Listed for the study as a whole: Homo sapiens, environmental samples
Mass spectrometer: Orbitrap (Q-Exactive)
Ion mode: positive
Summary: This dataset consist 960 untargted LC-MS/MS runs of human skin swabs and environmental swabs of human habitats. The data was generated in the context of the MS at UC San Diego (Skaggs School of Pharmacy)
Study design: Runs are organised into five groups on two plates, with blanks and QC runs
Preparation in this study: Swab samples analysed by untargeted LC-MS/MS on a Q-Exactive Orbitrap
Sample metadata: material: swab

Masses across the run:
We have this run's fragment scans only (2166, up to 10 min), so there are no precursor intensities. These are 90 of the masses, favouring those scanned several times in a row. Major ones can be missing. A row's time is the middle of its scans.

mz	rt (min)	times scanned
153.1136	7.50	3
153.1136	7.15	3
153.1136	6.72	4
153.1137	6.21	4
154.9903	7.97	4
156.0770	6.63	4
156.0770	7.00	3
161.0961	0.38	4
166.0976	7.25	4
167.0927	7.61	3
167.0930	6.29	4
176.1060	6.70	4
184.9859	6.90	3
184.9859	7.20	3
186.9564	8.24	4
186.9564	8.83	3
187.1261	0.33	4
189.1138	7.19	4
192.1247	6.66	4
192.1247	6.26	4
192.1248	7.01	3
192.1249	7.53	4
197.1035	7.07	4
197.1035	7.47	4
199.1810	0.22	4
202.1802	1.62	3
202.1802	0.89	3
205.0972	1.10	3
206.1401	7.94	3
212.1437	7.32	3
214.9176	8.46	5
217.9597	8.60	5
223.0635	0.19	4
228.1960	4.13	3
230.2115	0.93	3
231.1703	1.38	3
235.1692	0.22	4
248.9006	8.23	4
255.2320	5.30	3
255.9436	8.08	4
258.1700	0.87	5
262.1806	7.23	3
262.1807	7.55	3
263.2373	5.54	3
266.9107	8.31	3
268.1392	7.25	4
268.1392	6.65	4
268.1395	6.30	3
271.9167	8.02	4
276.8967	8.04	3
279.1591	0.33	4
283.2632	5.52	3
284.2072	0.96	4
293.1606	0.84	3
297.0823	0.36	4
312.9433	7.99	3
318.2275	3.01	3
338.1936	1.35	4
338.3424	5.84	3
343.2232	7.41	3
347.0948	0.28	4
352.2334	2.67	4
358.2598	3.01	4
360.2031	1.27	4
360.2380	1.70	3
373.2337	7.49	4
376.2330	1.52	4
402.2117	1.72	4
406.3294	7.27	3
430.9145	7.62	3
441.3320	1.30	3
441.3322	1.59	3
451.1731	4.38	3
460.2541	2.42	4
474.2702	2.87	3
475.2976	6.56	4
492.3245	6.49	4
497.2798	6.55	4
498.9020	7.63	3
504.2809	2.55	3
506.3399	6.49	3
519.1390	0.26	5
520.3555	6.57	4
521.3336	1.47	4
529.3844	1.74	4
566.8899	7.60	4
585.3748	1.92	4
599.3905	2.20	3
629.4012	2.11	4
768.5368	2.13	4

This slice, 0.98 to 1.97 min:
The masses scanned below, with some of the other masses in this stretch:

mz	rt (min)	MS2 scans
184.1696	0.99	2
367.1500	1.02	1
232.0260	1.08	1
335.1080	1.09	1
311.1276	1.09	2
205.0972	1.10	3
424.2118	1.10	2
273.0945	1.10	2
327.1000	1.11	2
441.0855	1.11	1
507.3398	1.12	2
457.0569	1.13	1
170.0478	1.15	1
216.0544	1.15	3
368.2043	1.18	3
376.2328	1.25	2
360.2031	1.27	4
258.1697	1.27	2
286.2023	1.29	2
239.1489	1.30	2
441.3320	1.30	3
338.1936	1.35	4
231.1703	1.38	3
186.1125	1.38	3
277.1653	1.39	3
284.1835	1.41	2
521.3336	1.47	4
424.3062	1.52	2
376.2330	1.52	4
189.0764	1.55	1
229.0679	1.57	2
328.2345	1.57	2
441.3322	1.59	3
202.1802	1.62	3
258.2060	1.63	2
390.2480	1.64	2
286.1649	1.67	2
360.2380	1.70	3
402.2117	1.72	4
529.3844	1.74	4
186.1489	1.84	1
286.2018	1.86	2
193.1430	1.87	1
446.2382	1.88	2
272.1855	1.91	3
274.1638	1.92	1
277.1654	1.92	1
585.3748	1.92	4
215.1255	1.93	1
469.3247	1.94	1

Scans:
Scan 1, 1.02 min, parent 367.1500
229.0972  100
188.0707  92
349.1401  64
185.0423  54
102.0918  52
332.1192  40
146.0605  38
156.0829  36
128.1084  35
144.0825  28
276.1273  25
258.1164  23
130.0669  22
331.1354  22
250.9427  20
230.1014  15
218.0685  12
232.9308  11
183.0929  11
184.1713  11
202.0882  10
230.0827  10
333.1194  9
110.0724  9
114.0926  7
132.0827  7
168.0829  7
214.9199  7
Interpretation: Losses from the precursor: H2O to 349.1401. Tentative composition C17H23N2O7+. This ion alone may not settle the call. Confidence 0.71.

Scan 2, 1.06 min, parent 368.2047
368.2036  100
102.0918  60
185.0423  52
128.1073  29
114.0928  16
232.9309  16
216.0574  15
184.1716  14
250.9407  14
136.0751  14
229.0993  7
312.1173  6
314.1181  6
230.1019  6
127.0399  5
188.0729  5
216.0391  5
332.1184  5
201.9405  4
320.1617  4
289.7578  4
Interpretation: C17H31NNaO6+; most likely C17H31NO6 as [M+Na]+. No structure assigned. This ion alone may not settle the call. Confidence 0.92.

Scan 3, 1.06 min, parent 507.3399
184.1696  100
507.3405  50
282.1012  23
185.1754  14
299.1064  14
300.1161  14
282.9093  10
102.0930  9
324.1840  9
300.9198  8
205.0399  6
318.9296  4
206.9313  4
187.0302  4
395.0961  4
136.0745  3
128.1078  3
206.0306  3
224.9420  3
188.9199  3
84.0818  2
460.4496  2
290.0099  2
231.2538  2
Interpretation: Tentative composition C26H48N2NaO6+. This ion alone may not settle the call. Confidence 0.77.

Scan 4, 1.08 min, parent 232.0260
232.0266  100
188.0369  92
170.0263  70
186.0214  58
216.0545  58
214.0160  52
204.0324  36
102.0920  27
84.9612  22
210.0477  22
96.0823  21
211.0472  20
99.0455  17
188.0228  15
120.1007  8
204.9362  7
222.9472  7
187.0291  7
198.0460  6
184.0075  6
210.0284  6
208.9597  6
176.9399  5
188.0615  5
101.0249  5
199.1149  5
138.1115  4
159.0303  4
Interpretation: Losses from the precursor: H2O to 214.0160, CO to 204.0324, CO2 to 188.0369, CH2O2 to 186.0214. No formula scored well. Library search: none.

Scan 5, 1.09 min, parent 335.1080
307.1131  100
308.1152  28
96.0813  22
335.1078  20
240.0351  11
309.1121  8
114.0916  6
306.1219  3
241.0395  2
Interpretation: Losses from the precursor: CO to 307.1131. Fragments with one fitting formula: 114.0916 C6H12NO+, 96.0813 C6H10N+. No formula scored well. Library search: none.

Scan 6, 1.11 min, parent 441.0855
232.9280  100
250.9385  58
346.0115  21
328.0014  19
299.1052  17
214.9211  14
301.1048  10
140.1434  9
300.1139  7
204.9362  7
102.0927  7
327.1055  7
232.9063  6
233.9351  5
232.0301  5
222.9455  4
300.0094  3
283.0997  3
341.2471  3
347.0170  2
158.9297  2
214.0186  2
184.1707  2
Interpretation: Reads as inorganic or metal-containing ion. Confidence 0.80.

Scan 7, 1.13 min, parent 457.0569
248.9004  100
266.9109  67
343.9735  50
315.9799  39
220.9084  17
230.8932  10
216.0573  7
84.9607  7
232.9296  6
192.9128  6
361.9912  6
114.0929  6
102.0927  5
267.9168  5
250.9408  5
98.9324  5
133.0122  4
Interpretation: Reads as inorganic or metal-containing ion. Confidence 0.65.

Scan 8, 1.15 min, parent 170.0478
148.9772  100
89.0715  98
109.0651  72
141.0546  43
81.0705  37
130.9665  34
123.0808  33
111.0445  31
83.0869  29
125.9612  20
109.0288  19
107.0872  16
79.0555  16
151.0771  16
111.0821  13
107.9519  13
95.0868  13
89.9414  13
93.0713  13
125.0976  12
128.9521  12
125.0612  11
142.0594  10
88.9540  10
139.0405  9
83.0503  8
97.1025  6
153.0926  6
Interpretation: Fragments with one fitting formula: 123.0808 C8H11O+, 109.0651 C7H9O+, 81.0705 C6H9+. No formula scored well. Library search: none.

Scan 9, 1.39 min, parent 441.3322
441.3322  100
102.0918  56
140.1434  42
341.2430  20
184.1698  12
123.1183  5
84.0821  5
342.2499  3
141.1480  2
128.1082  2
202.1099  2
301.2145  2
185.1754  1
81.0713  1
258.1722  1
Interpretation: C24H45N2O5+; most likely C24H44N2O5 as [M+H]+. No structure assigned. Confidence 0.98.
Chance of each structure for C24H44N2O5 [M+H]+:
  CC1(C)CC(OC(=O)CCC(=O)OC2CC(C)(C)N(CCO)C(C)(C)C2)CC(C)(C)N1 (in silico): 0.12
  none of these: 0.88

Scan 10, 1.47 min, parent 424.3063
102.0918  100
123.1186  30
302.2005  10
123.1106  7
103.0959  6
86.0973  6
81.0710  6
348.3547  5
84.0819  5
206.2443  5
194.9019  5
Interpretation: Composition C24H42NO5+; not identified further. This ion alone may not settle the call. Confidence 0.91.

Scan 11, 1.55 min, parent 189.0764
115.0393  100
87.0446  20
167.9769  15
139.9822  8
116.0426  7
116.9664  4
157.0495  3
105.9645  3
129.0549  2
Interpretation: Fragments: 115.0393 C5H7O3+, 87.0446 C4H7O2+. C8H13O5+; most likely C8H12O5 as [M+H]+. No structure assigned. Confidence 0.87.

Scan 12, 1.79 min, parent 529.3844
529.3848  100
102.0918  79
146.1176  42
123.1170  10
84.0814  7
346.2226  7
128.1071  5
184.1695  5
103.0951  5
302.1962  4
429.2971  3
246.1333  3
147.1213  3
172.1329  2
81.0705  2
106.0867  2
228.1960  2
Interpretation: C28H53N2O7+; most likely C28H52N2O7 as [M+H]+. No structure assigned. Confidence 0.94.

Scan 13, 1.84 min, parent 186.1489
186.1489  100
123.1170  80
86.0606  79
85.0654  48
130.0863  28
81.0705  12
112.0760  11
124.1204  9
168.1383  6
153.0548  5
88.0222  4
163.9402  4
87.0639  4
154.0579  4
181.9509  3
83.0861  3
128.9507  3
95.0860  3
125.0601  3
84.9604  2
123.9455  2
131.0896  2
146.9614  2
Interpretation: Fragment formulas: 130.0863 C6H12NO2+, 86.0606 C4H8NO+, 85.0654 C5H9O+, 81.0705 C6H9+. Composition C10H20NO2+; not identified further. Confidence 1.00.

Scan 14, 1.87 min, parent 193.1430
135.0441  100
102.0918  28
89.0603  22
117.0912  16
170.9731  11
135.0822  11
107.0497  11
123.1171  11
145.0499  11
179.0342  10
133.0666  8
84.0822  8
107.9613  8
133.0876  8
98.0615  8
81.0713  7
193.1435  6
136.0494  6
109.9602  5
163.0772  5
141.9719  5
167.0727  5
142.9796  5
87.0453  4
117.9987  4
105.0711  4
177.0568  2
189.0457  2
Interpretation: Tentative composition C9H21O4+. A better scan would help confirm this. Much of the strong signal is not assigned to this ion.

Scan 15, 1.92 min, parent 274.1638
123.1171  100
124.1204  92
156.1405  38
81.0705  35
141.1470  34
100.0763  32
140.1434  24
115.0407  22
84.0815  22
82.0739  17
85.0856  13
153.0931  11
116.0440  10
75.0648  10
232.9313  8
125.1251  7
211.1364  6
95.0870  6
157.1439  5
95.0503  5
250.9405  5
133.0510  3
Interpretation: Fragments with one fitting formula: 140.1434 C9H18N+, 100.0763 C5H10NO+, 84.0815 C5H10N+, 81.0705 C6H9+. No formula scored well. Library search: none.

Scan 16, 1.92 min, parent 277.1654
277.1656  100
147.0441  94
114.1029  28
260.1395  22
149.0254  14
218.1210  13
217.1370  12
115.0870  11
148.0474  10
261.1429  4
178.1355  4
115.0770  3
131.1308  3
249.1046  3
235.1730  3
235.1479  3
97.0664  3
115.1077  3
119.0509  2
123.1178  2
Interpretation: Losses from the precursor: NH3 to 260.1395. [M+H]+ of C14H20N4O2, probably Coumaroyl agmatine, NC(N)=NCCCCNC(=O)C=Cc1ccc(O)cc1. Confidence 0.81.
Chance of each structure for C14H20N4O2 [M+H]+:
  Coumaroyl agmatine, NC(N)=NCCCCNC(=O)C=Cc1ccc(O)cc1: 0.81
  none of these: 0.19

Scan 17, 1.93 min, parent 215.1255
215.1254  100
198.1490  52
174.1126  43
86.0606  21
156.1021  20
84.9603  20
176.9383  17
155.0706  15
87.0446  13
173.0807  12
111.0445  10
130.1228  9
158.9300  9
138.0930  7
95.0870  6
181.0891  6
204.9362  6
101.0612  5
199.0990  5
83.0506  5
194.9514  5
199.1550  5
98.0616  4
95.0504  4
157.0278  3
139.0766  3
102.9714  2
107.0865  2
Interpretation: Tentative composition C9H20NaO4+. This spectrum alone may not be enough to confirm it. Much of the strong signal is not assigned to this ion.

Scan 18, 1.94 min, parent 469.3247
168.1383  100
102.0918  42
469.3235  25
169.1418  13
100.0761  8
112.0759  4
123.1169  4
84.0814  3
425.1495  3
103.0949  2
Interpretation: Fragments with one fitting formula: 102.0918 C5H12NO+, 100.0761 C5H10NO+. Ranked ion formulas (unconfirmed): C29H45N2OS+, score 0.12. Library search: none.

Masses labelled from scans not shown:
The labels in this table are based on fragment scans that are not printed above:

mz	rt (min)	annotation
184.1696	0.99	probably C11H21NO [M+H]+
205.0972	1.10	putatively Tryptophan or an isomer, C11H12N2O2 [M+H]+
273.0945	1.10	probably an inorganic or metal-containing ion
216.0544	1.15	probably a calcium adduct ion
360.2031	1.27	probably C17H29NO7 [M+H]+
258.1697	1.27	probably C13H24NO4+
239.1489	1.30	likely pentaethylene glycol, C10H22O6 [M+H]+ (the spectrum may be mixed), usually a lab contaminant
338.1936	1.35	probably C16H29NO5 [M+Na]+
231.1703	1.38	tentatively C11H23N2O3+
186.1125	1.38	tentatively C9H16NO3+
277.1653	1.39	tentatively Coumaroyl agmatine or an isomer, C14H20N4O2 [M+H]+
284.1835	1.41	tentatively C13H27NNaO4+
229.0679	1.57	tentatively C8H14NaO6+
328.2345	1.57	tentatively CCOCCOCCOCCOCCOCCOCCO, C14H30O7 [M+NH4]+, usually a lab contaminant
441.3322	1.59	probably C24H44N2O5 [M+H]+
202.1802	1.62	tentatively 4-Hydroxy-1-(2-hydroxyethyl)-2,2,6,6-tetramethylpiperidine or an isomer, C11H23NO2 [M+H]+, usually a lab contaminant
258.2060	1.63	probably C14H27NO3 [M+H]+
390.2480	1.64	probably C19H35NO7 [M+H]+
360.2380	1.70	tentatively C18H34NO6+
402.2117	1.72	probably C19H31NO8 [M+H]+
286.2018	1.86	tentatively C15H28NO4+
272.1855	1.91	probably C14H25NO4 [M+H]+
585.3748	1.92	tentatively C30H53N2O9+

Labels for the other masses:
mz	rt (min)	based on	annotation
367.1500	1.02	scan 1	tentatively C17H23N2O7+
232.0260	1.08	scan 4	unknown
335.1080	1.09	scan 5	unknown
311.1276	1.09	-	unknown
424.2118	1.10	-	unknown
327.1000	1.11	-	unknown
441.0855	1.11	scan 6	probably an inorganic or metal-containing ion
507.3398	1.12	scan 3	tentatively C26H48N2NaO6+
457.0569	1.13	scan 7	probably an inorganic or metal-containing ion
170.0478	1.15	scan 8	unknown
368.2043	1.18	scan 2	probably C17H31NO6 [M+Na]+
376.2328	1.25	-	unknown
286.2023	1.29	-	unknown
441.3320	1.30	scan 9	probably C24H44N2O5 [M+H]+
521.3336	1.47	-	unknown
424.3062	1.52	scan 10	probably C24H42NO5+
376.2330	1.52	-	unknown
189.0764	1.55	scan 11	probably C8H12O5 [M+H]+
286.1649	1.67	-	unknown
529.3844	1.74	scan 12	probably C28H52N2O7 [M+H]+
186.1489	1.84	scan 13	C10H20NO2+
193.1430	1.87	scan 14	tentatively C9H21O4+ (the spectrum may be mixed)
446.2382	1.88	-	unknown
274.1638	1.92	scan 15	unknown
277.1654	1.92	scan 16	likely Coumaroyl agmatine, C14H20N4O2 [M+H]+
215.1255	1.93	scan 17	tentatively C9H20NaO4+ (the spectrum may be mixed)
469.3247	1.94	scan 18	unknown